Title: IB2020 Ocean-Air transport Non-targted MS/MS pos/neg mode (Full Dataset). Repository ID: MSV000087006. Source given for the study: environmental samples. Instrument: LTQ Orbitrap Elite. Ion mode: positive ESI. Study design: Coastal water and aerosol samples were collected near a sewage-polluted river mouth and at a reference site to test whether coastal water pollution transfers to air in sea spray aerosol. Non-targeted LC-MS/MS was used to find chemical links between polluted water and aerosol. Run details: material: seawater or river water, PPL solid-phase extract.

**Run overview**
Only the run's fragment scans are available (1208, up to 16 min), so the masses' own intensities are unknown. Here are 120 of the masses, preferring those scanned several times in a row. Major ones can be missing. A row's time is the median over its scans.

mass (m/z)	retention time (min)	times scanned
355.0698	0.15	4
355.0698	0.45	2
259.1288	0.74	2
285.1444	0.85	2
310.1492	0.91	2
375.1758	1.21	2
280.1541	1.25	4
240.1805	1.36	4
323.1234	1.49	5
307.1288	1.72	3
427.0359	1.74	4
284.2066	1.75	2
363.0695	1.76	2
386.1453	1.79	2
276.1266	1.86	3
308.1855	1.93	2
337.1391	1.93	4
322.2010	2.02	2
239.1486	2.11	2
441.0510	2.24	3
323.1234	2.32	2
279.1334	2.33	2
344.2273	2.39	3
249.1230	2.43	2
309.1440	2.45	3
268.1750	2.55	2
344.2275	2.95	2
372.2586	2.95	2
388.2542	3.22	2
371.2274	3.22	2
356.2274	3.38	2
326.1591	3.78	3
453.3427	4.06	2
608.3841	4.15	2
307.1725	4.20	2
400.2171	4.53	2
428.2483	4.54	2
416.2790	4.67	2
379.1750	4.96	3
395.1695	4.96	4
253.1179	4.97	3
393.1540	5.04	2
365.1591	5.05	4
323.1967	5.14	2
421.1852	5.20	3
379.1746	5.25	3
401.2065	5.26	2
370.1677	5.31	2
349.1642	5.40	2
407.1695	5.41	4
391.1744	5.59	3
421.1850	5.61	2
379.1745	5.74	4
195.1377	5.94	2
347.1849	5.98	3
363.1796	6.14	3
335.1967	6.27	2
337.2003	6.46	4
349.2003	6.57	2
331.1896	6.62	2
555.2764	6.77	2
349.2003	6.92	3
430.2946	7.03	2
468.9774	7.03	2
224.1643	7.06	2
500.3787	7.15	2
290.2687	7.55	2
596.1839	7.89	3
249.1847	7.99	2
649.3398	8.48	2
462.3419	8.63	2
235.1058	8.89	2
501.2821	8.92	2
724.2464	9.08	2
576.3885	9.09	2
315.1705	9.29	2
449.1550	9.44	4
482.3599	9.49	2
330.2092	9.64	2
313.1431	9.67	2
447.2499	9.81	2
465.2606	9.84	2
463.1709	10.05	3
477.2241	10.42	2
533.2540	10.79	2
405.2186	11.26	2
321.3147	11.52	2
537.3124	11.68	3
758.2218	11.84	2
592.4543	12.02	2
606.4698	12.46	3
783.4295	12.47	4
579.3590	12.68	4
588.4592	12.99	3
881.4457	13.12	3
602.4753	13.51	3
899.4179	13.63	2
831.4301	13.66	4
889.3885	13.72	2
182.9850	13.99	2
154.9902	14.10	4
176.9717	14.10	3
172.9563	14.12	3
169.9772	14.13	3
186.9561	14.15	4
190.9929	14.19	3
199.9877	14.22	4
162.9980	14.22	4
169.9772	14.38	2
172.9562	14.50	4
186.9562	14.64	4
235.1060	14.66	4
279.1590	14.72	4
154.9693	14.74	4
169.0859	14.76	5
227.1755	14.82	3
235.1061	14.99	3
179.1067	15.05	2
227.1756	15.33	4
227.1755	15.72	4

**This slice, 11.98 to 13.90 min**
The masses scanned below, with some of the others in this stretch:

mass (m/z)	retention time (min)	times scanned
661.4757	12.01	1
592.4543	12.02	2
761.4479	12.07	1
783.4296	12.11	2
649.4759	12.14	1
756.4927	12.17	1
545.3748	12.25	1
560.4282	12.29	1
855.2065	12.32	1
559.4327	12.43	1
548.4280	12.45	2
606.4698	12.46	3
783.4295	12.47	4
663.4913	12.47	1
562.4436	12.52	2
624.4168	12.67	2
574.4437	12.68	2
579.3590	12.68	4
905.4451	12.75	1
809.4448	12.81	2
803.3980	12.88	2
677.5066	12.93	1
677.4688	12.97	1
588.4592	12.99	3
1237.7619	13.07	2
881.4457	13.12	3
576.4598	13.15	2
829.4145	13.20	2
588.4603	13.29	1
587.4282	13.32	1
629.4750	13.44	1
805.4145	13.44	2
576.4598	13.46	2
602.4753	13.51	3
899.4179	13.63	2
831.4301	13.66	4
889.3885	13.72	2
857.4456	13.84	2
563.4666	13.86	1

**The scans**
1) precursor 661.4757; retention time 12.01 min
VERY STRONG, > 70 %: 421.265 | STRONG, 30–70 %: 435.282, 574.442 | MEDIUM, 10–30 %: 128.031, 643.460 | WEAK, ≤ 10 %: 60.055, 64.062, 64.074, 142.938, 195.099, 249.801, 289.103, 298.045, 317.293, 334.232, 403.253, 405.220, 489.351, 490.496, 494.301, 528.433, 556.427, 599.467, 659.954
Tentatively CC(C)CCCCCCCC=CCCC(=O)OC(CCCCCCCCCCC(C)C)CC(=O)NCC(=O)NC(CO)C(=O)O or a related isomer (C36H66N2O7, [M+Na]+). Estimated probability 0.51. Class: Carboxylic acids and derivatives.
Assigned peaks: 128.031 C3H7NNaO3+; 195.099 C9H16NaO3+; 334.232 C18H33NNaO3+; 421.265 C21H38N2NaO5+

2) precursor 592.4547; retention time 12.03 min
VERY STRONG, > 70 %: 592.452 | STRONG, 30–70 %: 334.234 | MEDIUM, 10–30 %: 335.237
Ion C33H63NNaO6+, likely [M+Na]+ of C33H63NO6; structure open. Estimated probability 0.90. Class: Carboxylic acids and derivatives.
Chance of each structure for C33H63NO6 [M+Na]+: 0.12 CC(C)CCCCCCCCCCC(CC(=O)NCC(=O)O)OC(=O)CC(O)CCCCCCCCCC(C)C (in silico); 0.05 COC(=O)CNC(=O)CC(CCCCCCCCCC(C)C)OC(=O)CC(O)CCCCCCCCCC(C)C (in silico); 0.83 other
Assigned peaks: 334.234 C18H33NNaO3+; 592.452 C33H63NNaO6+ (precursor)

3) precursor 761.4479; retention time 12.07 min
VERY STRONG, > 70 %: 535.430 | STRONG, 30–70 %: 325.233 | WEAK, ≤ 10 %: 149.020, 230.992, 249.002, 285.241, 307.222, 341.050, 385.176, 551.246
A weak lead: SQDG 28:0, C37H70O12S, [M+Na]+. Estimated probability 0.68.
Assigned peaks: 230.992 C6H8NaO6S+; 285.241 C17H33O3+; 307.222 C17H32NaO3+; 325.233 C17H34NaO4+; 535.430 C31H60NaO5+

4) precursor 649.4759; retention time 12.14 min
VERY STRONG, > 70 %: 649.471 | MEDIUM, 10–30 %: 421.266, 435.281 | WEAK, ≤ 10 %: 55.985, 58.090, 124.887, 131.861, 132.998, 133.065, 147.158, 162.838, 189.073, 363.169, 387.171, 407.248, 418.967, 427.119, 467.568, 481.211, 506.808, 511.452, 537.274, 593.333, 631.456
Ion C35H66N2NaO7+, likely [M+Na]+ of C35H66N2O7; structure open. Estimated probability 0.92. Class: Carboxylic acids and derivatives. This scan alone may not settle the call.
Chance of each structure for C35H66N2O7 [M+Na]+: 0.06 NAGlySer 14:0/16:0, CCCCCCCCCCCCCC(=O)OC(CCCCCCCC)CCCCCCC(=O)NCC(=O)NC(CO)C(=O)O; 0.05 CC(C)CCCCCCCCCCCC(=O)OC(CCCCCCCCCC(C)C)CC(=O)NCC(=O)NC(CO)C(=O)O (in silico); 0.05 CCCCCCCCCCCCCCC(=O)OC(CCCCCCC)CCCCCCC(=O)NCC(=O)NC(CO)C(=O)O; 0.03 CC(C)CCCCCCCCCCC(=O)OC(CCCCCCCCCCC(C)C)CC(=O)NCC(=O)NC(CO)C(=O)O (in silico); 0.81 other
Assigned peaks: 189.073 C6H14NaO5+; 407.248 C20H36N2NaO5+; 421.266 C21H38N2NaO5+; 435.281 C22H40N2NaO5+; 649.471 C35H66N2NaO7+ (precursor)

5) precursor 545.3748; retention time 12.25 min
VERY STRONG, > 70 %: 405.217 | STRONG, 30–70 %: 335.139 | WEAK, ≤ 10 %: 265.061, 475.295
Ion C33H54O4P+, likely [M+H]+ of C33H53O4P; structure open. Estimated probability 0.85.
Chance of each structure for C33H53O4P [M+H]+: 0.17 CCC(C)(C)c1ccc(OP(=O)(OC)Oc2ccc(C(C)(C)CC)cc2C(C)(C)CC)c(C(C)(C)CC)c1 (in silico); 0.83 other
Assigned peaks: 265.061 C13H14O4P+; 335.139 C18H24O4P+; 405.217 C23H34O4P+; 475.295 C28H44O4P+ (C5H10 lost)

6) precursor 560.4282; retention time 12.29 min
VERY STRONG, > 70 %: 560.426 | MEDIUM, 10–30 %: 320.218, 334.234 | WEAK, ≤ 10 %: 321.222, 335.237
Ion C32H59NNaO5+, likely [M+Na]+ of C32H59NO5; structure open. Estimated probability 0.96. Class: Carboxylic acids and derivatives.
Chance of each structure for C32H59NO5 [M+Na]+: 0.25 2-[8-[(Z)-tetradec-9-enoyl]oxyhexadecanoylamino]acetic acid, CCCCC=CCCCCCCCC(=O)OC(CCCCCCCC)CCCCCCC(=O)NCC(=O)O; 0.05 CC(C)CCCCCCC=CCCC(=O)OC(CCCCCCCCCCC(C)C)CC(=O)NCC(=O)O (in silico); 0.70 other
Assigned peaks: 320.218 C17H31NNaO3+; 334.234 C18H33NNaO3+; 560.426 C32H59NNaO5+ (precursor)

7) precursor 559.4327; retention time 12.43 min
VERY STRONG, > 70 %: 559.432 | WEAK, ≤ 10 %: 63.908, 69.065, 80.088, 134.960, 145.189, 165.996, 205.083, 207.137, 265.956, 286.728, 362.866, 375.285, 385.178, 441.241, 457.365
Tentative composition C33H60NaO5+. Estimated probability 0.66.
Chance of each structure for C33H60O5 [M+Na]+: 0.12 2-hexyl-3-hydroxy-5-(oxan-2-yloxy)docosa-13,16-dienoic acid, CCCCCC=CCC=CCCCCCCCC(CC(O)C(CCCCCC)C(=O)O)OC1CCCCO1; 0.88 other
Assigned peaks: 205.083 C10H14NaO3+; 207.137 C13H19O2+; 375.285 C22H40NaO3+; 457.365 C30H49O3+; 559.432 C33H60NaO5+ (precursor)

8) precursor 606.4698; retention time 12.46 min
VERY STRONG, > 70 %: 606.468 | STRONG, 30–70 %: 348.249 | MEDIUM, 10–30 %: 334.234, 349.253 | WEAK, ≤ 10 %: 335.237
Tentative composition C34H65NNaO6+. Estimated probability 0.66.
Assigned peaks: 334.234 C18H33NNaO3+; 348.249 C19H35NNaO3+; 606.468 C34H65NNaO6+ (precursor)

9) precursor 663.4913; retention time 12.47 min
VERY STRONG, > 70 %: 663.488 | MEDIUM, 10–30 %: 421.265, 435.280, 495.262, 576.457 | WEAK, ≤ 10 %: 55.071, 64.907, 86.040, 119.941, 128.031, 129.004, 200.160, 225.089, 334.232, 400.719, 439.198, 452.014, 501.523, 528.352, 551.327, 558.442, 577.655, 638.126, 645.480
Tentatively Topostin D (D640), CCCCCCCCCCCCCC(CC(=O)NCC(=O)NC(CO)C(=O)O)OC(=O)CCCCCCCCCCCC(C)C or a related isomer (C36H68N2O7, [M+Na]+). Estimated probability 0.52.
Assigned peaks: 128.031 C3H7NNaO3+; 225.089 C15H13O2+; 334.232 C18H33NNaO3+; 421.265 C21H38N2NaO5+; 435.280 C22H40N2NaO5+; 576.457 C33H63NNaO5+ (C3H5NO2 lost); 663.488 C36H68N2NaO7+ (precursor)

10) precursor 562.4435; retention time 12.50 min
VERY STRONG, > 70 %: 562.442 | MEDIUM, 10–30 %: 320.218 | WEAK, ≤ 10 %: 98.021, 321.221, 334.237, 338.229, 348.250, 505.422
Ion C32H61NNaO5+, likely [M+Na]+ of C32H61NO5; structure open. Estimated probability 0.99. Class: Carboxylic acids and derivatives.
Assigned peaks: 320.218 C17H31NNaO3+; 338.229 C17H33NNaO4+; 505.422 C32H57O4+; 562.442 C32H61NNaO5+ (precursor)

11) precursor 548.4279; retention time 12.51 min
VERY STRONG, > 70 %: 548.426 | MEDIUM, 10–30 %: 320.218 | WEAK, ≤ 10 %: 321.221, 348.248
Ion C31H59NNaO5+, likely [M+Na]+ of C31H59NO5; structure open. Estimated probability 0.99. Class: Carboxylic acids and derivatives.
Chance of each structure for C31H59NO5 [M+Na]+: 0.18 2-(8-tetradecanoyloxypentadecanoylamino)acetic acid, CCCCCCCCCCCCCC(=O)OC(CCCCCCC)CCCCCCC(=O)NCC(=O)O; 0.05 5-dodecoxy-5-oxo-2-(tetradecanoylamino)pentanoic acid, CCCCCCCCCCCCCC(=O)NC(CCC(=O)OCCCCCCCCCCCC)C(=O)O; 0.05 CC(C)CCCCCCCCCCC(=O)OC(CCCCCCCCCC(C)C)CC(=O)NCC(=O)O (in silico); 0.04 CCCCCCCCCCCCCC(=O)OC(CCCCCCCCCCCC)CC(=O)NCC(=O)O (in silico); 0.68 other
Assigned peaks: 320.218 C17H31NNaO3+; 548.426 C31H59NNaO5+ (precursor)

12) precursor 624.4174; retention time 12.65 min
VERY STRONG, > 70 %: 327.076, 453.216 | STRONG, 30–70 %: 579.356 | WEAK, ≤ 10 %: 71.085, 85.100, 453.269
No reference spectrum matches. Formula: undetermined. Precursor loses C2H7N to 579.356. Small ions: 71.085 C5H11+.

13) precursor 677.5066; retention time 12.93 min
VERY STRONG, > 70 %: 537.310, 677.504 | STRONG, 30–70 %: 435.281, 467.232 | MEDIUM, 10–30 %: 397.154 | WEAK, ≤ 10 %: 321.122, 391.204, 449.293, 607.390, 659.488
Ion formula C37H70N2NaO7+; adduct and structure open. This scan alone may not settle the call. Much of the strong signal is not assigned to this ion.

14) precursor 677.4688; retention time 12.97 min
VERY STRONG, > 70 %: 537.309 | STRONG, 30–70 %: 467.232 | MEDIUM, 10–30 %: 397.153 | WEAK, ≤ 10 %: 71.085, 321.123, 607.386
Tentative composition C43H66O4P+. Estimated probability 0.67.
Chance of each structure for C43H65O4P [M+H]+: 0.17 CCC(C)(C)c1ccc(OP(=O)(Oc2ccc(C(C)(C)CC)cc2C(C)(C)CC)Oc2ccc(C(C)(C)CC)cc2C(C)(C)CC)cc1 (in silico); 0.83 other
Assigned peaks: 397.153 C23H26O4P+; 467.232 C28H36O4P+; 537.309 C33H46O4P+; 607.386 C38H56O4P+ (C5H10 lost)

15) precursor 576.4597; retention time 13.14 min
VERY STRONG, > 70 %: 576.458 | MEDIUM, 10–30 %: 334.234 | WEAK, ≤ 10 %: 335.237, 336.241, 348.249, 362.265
Ion C33H63NNaO5+, likely [M+Na]+ of C33H63NO5; structure open. Estimated probability 1.00. Class: Carboxylic acids and derivatives.
Chance of each structure for C33H63NO5 [M+Na]+: 0.29 Topostin B-553, CCCCCCCCCCCCCC(CC(=O)NCC(=O)O)OC(=O)CCCCCCCCCCCC(C)C; 0.26 NAGly 15:0/16:0, CCCCCCCCCCCCCCC(=O)OC(CCCCCCCC)CCCCCCC(=O)NCC(=O)O; 0.08 CC(C)CCCCCCCCCCCC(=O)OC(CCCCCCCCCCC(C)C)CC(=O)NCC(=O)O; 0.05 CC(C)CCCCCCCCCCCC(CC(=O)NCC(=O)O)OC(=O)CCCCCCCCCCC(C)C; 0.32 other
Assigned peaks: 334.234 C18H33NNaO3+; 576.458 C33H63NNaO5+ (precursor)

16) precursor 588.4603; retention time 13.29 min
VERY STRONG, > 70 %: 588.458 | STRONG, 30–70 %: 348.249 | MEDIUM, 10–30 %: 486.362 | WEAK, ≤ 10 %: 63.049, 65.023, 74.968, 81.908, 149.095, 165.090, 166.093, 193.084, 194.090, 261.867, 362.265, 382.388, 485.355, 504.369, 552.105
Ion C34H63NNaO5+, likely [M+Na]+ of C34H63NO5; structure open. This scan alone may not settle the call. Estimated probability 0.85.
Chance of each structure for C34H63NO5 [M+Na]+: 0.26 CC(C)CCCCCCCC=CCCC(=O)OC(CCCCCCCCCCCC(C)C)CC(=O)NCC(=O)O; 0.11 CCCCCC=CCCCCCCCC(=O)OC(CCCCCCCC)CCCCCCCC(=O)NCC(=O)O; 0.03 2-[9-[(Z)-tetradec-9-enoyl]oxyoctadecanoylamino]acetic acid, CCCCC=CCCCCCCCC(=O)OC(CCCCCCCCC)CCCCCCCC(=O)NCC(=O)O; 0.60 other
Assigned peaks: 149.095 C10H13O+; 165.090 C10H13O2+; 193.084 C11H13O3+; 348.249 C19H35NNaO3+; 362.265 C20H37NNaO3+; 588.458 C34H63NNaO5+ (precursor)

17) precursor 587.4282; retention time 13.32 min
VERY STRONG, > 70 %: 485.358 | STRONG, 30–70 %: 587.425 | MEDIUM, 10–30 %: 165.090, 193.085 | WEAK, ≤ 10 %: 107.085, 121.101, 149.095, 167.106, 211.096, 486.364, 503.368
Ion C34H60NaO6+, likely [M+Na]+ of C34H60O6; structure open. Estimated probability 0.76.
Assigned peaks: 107.085 C8H11+; 149.095 C10H13O+; 165.090 C10H13O2+; 193.085 C11H13O3+; 485.358 C29H50NaO4+; 503.368 C29H52NaO5+ (C5H8O lost); 587.425 C34H60NaO6+ (precursor)

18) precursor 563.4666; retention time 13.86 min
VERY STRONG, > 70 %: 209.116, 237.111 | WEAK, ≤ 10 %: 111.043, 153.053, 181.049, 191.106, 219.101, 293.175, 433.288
Ion formula C35H63O5+; adduct and structure open. Estimated probability 0.98.
Assigned peaks: 181.049 C9H9O4+; 209.116 C12H17O3+; 237.111 C13H17O4+

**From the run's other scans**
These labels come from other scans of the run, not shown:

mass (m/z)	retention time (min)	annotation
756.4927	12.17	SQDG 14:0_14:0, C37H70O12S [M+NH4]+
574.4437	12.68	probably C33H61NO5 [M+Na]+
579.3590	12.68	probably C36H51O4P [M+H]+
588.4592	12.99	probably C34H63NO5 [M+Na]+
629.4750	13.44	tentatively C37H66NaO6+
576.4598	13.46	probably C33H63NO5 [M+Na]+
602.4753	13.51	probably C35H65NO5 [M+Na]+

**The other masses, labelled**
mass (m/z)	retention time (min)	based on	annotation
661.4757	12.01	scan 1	tentatively CC(C)CCCCCCCC=CCCC(=O)OC(CCCCCCCCCCC(C)C)CC(=O)NCC(=O)NC(CO)C(=O)O or an isomer, C36H66N2O7 [M+Na]+
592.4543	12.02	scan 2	probably C33H63NO6 [M+Na]+
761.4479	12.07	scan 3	tentatively SQDG 28:0, C37H70O12S [M+Na]+
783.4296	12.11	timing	probably [M+2Na-H]+ of the molecule that gives 756.4927 (SQDG 14:0_14:0)
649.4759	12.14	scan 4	probably C35H66N2O7 [M+Na]+
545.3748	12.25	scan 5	probably C33H53O4P [M+H]+
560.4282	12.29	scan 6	probably C32H59NO5 [M+Na]+
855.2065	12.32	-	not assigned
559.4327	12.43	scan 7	tentatively C33H60NaO5+
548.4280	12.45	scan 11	probably C31H59NO5 [M+Na]+
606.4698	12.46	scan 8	tentatively C34H65NNaO6+
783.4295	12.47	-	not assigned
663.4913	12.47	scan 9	tentatively Topostin D (D640) or an isomer, C36H68N2O7 [M+Na]+
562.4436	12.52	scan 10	probably C32H61NO5 [M+Na]+
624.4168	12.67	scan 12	not assigned
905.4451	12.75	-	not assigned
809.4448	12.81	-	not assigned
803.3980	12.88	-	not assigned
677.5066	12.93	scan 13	probably C37H70N2NaO7+ (the spectrum may be mixed)
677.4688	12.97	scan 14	tentatively C43H66O4P+
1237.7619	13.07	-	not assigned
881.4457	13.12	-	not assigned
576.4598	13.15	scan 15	probably C33H63NO5 [M+Na]+
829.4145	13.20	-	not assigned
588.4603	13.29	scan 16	probably C34H63NO5 [M+Na]+
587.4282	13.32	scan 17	probably C34H60O6 [M+Na]+
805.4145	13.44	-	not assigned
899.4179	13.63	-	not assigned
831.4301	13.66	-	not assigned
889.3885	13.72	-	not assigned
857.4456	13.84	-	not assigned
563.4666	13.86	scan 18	C35H63O5+

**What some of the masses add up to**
- At 12.17 min, 2 masses probably come from one molecule, SQDG 14:0_14:0 (C37H70O12S): 756.4927 [M+NH4]+ and 783.4296 [M+2Na-H]+.